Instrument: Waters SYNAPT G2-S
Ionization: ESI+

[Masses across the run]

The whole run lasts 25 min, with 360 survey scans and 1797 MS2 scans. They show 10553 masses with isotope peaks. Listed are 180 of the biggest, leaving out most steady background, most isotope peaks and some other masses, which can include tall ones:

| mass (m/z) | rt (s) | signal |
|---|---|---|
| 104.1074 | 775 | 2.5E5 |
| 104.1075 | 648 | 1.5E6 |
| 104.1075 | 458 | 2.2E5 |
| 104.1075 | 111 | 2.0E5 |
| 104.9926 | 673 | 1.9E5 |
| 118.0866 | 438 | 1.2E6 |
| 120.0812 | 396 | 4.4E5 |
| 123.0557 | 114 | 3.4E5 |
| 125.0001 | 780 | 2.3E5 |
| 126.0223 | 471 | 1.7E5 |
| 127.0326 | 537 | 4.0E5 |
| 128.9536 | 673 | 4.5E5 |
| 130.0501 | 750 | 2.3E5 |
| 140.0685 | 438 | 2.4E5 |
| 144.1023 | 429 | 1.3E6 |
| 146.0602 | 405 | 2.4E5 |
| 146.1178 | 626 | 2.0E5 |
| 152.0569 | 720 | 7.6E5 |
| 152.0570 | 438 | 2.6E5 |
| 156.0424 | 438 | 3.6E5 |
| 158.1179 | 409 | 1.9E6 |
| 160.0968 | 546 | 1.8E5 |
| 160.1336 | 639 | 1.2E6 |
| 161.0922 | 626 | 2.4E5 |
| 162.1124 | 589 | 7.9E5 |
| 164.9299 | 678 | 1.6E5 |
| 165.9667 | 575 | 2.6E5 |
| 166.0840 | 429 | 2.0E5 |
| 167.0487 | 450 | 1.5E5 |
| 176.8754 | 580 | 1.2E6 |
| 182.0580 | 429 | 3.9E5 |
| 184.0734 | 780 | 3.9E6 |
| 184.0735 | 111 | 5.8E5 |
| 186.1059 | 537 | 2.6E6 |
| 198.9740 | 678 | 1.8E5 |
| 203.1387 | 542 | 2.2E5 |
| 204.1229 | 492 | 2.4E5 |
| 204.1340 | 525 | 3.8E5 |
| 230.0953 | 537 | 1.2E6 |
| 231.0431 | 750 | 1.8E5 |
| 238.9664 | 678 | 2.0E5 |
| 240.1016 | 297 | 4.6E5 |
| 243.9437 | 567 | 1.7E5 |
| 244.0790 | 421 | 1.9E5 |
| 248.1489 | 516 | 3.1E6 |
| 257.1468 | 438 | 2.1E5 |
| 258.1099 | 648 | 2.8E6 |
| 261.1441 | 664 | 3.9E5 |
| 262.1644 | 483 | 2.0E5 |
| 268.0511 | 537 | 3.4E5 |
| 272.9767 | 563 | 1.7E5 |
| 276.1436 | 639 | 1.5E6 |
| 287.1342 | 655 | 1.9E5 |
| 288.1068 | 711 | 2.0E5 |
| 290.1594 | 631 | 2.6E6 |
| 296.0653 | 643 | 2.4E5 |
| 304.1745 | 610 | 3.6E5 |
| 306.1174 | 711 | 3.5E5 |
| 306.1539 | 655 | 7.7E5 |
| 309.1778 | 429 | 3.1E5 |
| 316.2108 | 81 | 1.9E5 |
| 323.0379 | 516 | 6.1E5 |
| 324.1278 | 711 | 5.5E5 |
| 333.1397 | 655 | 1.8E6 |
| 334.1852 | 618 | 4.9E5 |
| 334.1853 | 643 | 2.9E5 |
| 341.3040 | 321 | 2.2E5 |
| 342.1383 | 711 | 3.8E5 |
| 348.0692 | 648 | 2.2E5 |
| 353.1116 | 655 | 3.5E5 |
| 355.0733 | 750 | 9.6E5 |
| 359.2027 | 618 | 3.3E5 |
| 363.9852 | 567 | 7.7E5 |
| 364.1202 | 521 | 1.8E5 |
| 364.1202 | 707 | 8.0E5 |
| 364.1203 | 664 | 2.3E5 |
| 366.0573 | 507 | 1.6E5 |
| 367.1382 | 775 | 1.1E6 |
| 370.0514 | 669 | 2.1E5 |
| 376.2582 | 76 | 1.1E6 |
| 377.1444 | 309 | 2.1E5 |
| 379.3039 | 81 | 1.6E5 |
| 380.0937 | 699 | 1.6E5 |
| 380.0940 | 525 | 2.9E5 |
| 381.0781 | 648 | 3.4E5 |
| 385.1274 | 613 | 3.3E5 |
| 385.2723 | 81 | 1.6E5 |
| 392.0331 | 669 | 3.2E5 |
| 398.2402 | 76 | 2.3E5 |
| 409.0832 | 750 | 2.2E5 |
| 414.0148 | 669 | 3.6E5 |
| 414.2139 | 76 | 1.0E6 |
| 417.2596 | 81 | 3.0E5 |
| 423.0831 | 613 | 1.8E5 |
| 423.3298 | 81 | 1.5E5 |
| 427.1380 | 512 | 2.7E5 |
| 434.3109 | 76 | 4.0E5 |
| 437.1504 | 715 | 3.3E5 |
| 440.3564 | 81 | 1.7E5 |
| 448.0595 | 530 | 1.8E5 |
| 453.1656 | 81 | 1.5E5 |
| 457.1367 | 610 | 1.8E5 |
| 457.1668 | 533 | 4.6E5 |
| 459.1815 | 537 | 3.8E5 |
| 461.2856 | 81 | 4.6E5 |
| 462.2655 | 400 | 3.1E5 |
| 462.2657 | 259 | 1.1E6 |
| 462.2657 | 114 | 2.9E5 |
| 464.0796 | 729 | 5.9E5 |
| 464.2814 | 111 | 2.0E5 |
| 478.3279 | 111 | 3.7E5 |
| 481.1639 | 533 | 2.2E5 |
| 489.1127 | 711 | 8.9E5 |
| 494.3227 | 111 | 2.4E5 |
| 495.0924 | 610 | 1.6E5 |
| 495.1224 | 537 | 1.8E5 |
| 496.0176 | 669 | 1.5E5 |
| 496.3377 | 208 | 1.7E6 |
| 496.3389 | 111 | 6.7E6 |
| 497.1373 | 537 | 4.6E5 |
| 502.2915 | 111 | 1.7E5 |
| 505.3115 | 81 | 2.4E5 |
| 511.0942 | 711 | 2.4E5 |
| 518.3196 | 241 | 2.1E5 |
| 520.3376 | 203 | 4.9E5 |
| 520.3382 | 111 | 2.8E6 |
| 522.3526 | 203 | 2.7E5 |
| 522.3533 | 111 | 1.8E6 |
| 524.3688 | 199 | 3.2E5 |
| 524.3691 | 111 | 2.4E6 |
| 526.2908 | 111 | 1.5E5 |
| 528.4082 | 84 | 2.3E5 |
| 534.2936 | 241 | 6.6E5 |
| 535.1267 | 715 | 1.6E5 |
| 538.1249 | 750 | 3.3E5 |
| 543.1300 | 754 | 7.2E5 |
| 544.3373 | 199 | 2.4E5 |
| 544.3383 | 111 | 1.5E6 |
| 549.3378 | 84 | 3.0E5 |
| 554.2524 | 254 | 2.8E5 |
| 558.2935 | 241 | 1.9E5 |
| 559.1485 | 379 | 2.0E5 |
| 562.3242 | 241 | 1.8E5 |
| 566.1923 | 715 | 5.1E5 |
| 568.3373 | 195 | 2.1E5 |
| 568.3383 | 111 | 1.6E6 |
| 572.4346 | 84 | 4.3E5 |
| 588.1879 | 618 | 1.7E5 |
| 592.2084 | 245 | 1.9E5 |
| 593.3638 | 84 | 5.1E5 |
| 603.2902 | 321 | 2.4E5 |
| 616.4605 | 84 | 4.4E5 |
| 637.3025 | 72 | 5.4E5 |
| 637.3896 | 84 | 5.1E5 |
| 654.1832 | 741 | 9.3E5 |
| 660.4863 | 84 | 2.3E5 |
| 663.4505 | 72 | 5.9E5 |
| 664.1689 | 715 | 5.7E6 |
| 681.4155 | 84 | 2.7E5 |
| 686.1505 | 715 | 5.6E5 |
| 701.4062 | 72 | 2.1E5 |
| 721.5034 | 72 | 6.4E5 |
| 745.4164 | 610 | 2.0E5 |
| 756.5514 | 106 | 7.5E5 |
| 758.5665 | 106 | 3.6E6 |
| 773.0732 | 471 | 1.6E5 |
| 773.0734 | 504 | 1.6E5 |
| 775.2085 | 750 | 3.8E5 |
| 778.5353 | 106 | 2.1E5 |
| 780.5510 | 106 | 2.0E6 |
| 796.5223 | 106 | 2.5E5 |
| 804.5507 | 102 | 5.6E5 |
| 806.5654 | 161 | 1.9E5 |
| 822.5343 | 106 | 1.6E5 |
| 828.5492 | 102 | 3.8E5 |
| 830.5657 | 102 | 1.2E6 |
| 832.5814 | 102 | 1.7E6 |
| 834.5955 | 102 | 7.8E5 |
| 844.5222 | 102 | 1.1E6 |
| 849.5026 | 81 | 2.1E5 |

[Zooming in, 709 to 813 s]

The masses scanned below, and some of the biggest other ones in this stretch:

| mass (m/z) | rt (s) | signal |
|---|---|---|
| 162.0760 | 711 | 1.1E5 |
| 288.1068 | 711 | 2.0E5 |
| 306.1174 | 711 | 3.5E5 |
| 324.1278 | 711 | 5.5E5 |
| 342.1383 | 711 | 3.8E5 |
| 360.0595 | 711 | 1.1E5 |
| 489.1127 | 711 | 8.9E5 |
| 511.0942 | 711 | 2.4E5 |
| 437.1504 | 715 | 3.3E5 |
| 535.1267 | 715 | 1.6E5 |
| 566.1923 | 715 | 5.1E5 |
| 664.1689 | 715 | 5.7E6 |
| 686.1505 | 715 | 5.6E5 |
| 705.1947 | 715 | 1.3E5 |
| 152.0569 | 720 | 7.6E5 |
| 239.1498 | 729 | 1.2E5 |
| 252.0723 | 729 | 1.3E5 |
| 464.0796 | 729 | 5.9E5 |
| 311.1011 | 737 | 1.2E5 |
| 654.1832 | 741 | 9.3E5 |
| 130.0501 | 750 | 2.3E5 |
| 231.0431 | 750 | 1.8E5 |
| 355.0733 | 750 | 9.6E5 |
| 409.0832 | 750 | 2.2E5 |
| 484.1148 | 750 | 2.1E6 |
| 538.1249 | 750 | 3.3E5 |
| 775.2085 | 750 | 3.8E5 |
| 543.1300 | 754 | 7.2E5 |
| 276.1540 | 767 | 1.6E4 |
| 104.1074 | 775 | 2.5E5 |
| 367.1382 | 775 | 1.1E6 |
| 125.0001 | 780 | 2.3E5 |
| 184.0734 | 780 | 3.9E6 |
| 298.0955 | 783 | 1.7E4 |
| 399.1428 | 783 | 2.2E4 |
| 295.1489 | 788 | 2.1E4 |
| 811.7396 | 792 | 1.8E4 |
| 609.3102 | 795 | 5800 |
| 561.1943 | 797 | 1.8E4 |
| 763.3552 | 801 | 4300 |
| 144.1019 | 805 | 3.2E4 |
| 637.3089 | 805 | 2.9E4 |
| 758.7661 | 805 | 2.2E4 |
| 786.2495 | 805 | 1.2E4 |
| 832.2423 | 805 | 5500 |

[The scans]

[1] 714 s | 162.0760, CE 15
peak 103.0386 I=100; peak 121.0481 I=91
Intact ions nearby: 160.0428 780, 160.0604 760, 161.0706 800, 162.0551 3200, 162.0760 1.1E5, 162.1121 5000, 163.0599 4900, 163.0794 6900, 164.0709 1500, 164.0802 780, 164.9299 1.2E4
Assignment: The ion is C6H12NO4+. Possibly formed in the source.
Assigned peaks:
  103.0386: C4H7O3+

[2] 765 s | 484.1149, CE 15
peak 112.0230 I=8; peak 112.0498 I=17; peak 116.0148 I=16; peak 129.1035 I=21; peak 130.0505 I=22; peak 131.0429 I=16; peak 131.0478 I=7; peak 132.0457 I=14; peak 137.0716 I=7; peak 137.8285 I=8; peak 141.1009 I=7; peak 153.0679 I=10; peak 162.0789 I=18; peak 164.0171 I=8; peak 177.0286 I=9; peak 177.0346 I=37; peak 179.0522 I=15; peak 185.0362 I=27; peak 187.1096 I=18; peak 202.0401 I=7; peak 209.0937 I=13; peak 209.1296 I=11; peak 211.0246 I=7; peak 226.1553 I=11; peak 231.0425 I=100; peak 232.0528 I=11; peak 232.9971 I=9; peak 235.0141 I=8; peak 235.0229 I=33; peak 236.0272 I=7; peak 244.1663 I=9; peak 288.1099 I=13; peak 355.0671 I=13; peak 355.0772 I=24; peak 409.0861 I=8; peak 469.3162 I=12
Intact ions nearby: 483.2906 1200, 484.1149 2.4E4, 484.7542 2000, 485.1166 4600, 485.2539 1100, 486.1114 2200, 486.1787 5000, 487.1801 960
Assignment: By mass alone: 137.0716 C7H9N2O+, 130.0505 C5H8NO3+.

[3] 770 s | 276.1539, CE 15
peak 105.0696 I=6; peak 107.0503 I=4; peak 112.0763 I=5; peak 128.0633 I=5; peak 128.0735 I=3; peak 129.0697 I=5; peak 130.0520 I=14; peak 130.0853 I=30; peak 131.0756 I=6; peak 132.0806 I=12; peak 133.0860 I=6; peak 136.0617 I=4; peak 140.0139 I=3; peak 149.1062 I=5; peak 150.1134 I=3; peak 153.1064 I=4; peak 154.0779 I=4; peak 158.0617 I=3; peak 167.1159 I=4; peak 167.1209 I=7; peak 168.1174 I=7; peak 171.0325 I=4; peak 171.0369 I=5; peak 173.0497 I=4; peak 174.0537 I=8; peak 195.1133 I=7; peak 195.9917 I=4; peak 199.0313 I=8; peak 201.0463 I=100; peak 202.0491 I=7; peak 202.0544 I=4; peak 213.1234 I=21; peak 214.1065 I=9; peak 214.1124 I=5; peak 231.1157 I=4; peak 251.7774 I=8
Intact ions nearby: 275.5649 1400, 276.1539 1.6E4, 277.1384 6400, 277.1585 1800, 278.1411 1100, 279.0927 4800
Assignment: By mass alone: 132.0806 C9H10N+, 129.0697 C10H9+, 105.0696 C8H9+.

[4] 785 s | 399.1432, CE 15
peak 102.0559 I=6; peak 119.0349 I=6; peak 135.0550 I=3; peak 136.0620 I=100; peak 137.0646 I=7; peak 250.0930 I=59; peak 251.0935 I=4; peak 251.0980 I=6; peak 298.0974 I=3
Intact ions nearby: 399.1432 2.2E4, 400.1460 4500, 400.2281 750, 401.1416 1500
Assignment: The ion is C15H23N6O5S+. Class: 5'-deoxyribonucleosides.
Assigned peaks:
  102.0559: C4H8NO2+
  136.0620: C5H6N5+
  250.0930: C10H12N5O3+

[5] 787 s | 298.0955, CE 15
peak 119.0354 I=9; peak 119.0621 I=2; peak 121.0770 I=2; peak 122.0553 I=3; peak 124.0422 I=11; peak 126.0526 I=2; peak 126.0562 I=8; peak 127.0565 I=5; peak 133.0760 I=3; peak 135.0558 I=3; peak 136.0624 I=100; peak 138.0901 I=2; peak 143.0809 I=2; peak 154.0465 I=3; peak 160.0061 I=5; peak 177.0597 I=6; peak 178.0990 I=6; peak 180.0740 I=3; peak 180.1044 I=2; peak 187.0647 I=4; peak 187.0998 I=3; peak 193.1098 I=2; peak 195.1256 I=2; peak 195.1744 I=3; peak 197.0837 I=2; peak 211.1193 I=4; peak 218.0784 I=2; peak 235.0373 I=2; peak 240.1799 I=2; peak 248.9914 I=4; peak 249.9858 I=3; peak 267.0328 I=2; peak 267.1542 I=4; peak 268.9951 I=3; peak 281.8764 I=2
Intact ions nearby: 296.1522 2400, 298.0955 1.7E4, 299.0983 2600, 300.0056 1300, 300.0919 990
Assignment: Ion formula probably C11H16N5O3S+.
Assigned peaks:
  119.0354: C5H3N4+
  124.0422: C3H10NO2S+
  126.0562: C6H8NO2+
  136.0624: C5H6N5+
  160.0061: C5H6NO3S+
Ranked candidates for C11H15N5O3S [M+H]+:
  CSC1C(O)C(CO)OC1n1cnc2c(N)ncnc21, p=0.08
  CC1(n2cnc3c(N)ncnc32)OC(CO)C(O)C1S, p=0.05
  5'-methylthioadenosine, CSCC1OC(n2cnc3c(N)ncnc32)C(O)C1O, p=0.03
  something else, p=0.84

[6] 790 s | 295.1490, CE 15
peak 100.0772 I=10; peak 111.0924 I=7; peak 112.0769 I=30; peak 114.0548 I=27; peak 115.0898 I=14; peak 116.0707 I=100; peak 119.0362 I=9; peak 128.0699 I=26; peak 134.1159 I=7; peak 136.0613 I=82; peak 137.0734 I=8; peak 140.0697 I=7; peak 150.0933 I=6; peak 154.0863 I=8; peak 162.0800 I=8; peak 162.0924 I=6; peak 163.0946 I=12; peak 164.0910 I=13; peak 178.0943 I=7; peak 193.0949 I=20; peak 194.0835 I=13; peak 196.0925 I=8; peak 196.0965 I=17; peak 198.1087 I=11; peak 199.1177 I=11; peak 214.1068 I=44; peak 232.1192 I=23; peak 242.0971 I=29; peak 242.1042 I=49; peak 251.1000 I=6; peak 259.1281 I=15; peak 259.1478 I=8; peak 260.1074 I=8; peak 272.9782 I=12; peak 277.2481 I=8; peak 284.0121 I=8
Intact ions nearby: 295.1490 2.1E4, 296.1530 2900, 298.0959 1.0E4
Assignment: Ion formula probably C11H23N2O7+. A better scan would help confirm this.
Assigned peaks:
  111.0924: C6H11N2+
  114.0548: C5H8NO2+
  116.0707: C5H10NO2+
  128.0699: C6H10NO2+
  136.0613: C4H10NO4+
  154.0863: C8H12NO2+
  162.0924: C10H12NO+
  196.0965: C10H14NO3+
  214.1068: C10H16NO4+
  232.1192: C10H18NO5+
  259.1281: C11H19N2O5+
Ranked candidates for C11H22N2O7 [M+H]+:
  NC(CCCNCC1(O)OCC(O)C(O)C1O)C(=O)O, p=0.04
  NC(CCCNCC1(O)OC(CO)C(O)C1O)C(=O)O (in silico), p=0.03
  NC(CCCNCC(=O)C(O)C(O)C(O)CO)C(=O)O (in silico), p=0.03
  something else, p=0.90

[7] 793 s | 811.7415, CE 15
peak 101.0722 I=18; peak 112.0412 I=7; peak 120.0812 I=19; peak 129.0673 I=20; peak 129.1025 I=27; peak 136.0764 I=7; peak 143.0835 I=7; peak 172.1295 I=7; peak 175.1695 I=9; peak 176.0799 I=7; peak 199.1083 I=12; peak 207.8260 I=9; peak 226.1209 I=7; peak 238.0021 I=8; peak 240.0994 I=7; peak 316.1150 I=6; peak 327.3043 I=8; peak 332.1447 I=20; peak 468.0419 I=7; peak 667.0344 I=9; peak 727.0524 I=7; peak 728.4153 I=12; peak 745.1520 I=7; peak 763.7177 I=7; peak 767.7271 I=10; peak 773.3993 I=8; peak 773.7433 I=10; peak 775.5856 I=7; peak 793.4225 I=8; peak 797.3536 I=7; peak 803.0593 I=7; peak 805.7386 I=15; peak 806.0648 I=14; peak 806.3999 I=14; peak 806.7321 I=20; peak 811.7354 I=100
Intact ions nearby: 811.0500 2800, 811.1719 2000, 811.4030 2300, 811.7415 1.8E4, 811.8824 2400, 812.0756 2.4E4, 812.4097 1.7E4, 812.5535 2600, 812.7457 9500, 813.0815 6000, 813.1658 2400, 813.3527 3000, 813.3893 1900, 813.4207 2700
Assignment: By mass alone: 136.0764 C8H10NO+, 129.1025 C6H13N2O+, 120.0812 C8H10N+. The spectrum may be mixed.

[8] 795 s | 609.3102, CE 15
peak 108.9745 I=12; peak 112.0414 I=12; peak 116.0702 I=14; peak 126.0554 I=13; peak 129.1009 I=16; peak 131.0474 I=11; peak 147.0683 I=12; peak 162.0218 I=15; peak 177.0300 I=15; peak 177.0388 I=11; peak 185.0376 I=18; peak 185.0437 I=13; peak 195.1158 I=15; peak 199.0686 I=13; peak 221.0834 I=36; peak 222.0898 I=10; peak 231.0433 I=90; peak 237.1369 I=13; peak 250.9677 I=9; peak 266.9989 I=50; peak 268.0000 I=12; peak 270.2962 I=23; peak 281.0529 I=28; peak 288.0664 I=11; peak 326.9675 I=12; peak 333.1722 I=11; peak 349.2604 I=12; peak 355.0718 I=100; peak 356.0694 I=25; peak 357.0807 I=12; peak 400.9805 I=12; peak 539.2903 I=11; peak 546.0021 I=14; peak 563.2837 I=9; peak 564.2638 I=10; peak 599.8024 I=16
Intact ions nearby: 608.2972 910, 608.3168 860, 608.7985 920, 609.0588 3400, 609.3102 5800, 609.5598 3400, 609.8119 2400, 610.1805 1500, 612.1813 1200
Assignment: By mass alone: 126.0554 C6H8NO2+, 116.0702 C5H10NO2+. The spectrum may be mixed.

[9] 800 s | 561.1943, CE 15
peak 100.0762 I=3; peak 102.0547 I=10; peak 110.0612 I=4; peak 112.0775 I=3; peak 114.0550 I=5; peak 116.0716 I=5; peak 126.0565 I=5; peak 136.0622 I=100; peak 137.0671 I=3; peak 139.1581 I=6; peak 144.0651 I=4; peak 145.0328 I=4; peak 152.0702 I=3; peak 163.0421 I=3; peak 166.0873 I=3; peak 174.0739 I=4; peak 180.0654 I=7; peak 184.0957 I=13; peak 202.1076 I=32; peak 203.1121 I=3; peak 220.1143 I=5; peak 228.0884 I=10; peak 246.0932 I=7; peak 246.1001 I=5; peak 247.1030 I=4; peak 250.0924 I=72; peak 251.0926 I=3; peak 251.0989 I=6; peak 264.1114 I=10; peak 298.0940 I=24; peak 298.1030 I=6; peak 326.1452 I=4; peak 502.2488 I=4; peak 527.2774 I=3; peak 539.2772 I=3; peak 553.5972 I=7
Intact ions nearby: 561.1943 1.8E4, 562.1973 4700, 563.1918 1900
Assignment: By mass alone: 114.0550 C5H8NO2+, 102.0547 C4H8NO2+.

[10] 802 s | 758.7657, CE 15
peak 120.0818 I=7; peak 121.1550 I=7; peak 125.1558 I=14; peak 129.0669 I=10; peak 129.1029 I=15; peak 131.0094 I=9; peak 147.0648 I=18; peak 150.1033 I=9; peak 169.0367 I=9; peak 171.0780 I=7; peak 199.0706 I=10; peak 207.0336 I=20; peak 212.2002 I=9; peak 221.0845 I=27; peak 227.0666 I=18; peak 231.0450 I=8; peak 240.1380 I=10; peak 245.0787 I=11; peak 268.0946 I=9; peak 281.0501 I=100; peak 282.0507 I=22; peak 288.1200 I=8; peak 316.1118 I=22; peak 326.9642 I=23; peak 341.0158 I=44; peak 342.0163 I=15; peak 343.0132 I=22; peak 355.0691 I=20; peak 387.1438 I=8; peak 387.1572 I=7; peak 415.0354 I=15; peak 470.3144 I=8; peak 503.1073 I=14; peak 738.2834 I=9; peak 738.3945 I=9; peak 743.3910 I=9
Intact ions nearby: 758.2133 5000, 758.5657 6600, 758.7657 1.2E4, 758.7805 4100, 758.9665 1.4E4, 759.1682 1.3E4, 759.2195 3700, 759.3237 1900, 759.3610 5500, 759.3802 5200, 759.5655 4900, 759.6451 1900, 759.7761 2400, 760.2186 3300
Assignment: By mass alone: 129.1029 C6H13N2O+, 120.0818 C8H10N+. The spectrum may be mixed.

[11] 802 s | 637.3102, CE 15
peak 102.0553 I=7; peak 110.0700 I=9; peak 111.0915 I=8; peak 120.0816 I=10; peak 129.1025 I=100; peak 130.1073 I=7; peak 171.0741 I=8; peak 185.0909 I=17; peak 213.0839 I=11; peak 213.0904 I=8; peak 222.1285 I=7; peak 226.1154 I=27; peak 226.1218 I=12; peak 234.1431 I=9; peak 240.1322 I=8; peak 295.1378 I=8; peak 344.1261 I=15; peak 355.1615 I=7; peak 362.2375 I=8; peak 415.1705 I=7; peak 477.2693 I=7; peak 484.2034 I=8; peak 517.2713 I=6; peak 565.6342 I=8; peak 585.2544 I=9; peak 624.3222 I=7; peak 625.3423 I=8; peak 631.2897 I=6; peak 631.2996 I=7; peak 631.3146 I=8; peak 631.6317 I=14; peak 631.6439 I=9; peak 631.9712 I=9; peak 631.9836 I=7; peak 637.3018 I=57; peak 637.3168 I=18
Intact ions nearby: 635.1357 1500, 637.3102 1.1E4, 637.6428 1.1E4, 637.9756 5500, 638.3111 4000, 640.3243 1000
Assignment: By mass alone: 129.1025 C6H13N2O+, 120.0816 C8H10N+, 111.0915 C6H11N2+, 102.0553 C4H8NO2+. The spectrum may be mixed.

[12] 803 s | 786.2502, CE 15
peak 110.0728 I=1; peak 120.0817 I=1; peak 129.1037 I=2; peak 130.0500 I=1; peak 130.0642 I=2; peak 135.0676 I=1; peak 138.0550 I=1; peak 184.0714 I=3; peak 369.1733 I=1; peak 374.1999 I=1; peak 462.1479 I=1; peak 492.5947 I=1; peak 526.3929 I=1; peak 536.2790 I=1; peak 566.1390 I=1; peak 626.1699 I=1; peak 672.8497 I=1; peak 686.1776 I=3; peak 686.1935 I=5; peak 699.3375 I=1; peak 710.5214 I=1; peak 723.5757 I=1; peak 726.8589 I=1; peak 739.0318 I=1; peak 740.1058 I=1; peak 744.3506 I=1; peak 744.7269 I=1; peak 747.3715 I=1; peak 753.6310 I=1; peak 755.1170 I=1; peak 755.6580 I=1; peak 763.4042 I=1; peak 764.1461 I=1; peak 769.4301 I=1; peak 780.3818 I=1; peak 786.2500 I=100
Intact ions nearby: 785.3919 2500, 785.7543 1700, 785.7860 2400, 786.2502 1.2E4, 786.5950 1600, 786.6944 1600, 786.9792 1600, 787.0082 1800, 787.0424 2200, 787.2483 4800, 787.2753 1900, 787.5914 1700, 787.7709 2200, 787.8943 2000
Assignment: By mass alone: 130.0500 C5H8NO3+, 120.0817 C8H10N+. The spectrum may be mixed.

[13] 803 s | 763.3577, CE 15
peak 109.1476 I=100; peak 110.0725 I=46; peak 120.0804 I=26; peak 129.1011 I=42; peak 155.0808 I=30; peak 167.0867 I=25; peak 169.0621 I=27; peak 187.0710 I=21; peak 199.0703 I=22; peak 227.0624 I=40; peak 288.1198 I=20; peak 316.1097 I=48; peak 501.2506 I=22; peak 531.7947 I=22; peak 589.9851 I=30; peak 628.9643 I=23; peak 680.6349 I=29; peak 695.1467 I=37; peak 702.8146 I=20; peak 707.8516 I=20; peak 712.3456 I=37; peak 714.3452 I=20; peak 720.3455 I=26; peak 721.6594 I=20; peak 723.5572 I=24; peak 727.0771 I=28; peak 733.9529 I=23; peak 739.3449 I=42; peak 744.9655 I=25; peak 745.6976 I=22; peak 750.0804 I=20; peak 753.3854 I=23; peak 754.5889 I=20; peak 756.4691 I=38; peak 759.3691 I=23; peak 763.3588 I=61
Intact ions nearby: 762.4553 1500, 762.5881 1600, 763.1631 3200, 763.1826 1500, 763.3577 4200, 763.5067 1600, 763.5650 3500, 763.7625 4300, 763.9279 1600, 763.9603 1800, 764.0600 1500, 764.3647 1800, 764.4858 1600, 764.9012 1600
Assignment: By mass alone: 167.0867 C13H11+, 120.0804 C8H10N+. The spectrum may be mixed.

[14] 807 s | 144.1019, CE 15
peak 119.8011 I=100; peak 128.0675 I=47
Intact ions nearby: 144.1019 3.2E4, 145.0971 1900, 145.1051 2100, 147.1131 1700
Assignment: Ion formula probably C7H14NO2+. A better scan would help confirm this. Some main peaks are unassigned, so the spectrum may be mixed.

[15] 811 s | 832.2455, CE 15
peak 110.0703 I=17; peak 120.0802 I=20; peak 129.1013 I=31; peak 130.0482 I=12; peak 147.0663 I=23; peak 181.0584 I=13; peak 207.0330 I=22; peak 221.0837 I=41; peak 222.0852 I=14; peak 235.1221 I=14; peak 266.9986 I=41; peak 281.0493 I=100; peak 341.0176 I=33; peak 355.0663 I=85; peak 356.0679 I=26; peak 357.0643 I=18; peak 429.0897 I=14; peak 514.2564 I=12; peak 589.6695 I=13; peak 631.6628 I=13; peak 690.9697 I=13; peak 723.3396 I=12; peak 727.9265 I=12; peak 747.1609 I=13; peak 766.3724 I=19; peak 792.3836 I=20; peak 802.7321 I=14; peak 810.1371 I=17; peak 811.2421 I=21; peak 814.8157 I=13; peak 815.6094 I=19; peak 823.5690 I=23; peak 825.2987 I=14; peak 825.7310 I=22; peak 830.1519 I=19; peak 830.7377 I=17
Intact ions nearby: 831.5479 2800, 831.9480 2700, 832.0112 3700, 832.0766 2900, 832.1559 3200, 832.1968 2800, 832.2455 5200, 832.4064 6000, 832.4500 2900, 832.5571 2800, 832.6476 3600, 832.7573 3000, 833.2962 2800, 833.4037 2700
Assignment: By mass alone: 120.0802 C8H10N+. The spectrum may be mixed.

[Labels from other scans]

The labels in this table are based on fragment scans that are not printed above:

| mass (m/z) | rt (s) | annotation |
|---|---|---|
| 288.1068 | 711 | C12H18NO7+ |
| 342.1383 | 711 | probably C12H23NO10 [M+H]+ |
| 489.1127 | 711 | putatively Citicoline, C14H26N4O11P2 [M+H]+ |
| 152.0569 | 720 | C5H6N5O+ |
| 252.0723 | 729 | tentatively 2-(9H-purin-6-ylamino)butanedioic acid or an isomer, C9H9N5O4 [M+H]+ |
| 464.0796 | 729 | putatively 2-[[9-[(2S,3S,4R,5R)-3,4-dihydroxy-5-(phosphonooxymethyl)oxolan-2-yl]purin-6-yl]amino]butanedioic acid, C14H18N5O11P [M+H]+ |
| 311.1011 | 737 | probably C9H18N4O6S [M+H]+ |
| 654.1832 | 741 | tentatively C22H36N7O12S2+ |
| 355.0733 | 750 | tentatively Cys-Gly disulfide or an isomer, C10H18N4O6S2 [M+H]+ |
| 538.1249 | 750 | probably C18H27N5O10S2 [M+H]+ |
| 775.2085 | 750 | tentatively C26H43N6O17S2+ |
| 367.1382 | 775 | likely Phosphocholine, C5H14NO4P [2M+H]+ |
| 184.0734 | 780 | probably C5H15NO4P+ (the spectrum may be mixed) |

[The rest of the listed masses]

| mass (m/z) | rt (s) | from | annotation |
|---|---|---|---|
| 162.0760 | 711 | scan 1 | probably C6H12NO4+ |
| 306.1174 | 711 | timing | probably [M+H-2H2O]+ of the molecule that gives 342.1383 (C12H23NO10) |
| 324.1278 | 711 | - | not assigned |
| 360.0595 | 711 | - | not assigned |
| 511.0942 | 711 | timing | probably [M+Na]+ of the molecule that gives 489.1127 (putatively Citicoline) |
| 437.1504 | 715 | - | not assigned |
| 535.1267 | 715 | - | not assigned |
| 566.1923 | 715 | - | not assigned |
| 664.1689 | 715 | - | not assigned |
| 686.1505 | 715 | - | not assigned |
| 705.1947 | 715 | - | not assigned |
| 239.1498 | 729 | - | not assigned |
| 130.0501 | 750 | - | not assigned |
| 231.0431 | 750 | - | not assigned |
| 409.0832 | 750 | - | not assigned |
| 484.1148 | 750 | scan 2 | not assigned |
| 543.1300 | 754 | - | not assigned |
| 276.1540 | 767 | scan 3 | not assigned |
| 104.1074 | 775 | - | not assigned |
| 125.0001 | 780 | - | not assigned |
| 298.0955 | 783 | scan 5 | tentatively C11H16N5O3S+ |
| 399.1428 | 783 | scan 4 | C15H23N6O5S+ |
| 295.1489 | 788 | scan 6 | tentatively C11H23N2O7+ |
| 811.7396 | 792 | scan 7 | not assigned |
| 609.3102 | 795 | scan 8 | not assigned |
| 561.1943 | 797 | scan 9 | not assigned |
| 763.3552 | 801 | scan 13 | not assigned |
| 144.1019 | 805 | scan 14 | tentatively C7H14NO2+ (the spectrum may be mixed) |
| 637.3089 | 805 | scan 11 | not assigned |
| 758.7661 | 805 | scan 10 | not assigned |
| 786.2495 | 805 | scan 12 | not assigned |
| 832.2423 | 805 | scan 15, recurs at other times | not assigned (perhaps background, or a peak's tail) |

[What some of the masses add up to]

- At 711 s, 2 masses probably come from one molecule, putatively Citicoline (C14H26N4O11P2): 489.1127 [M+H]+ and 511.0942 [M+Na]+.
- At 711 s, 2 masses probably come from one molecule, C12H23NO10: 342.1383 [M+H]+ and 306.1174 [M+H-2H2O]+.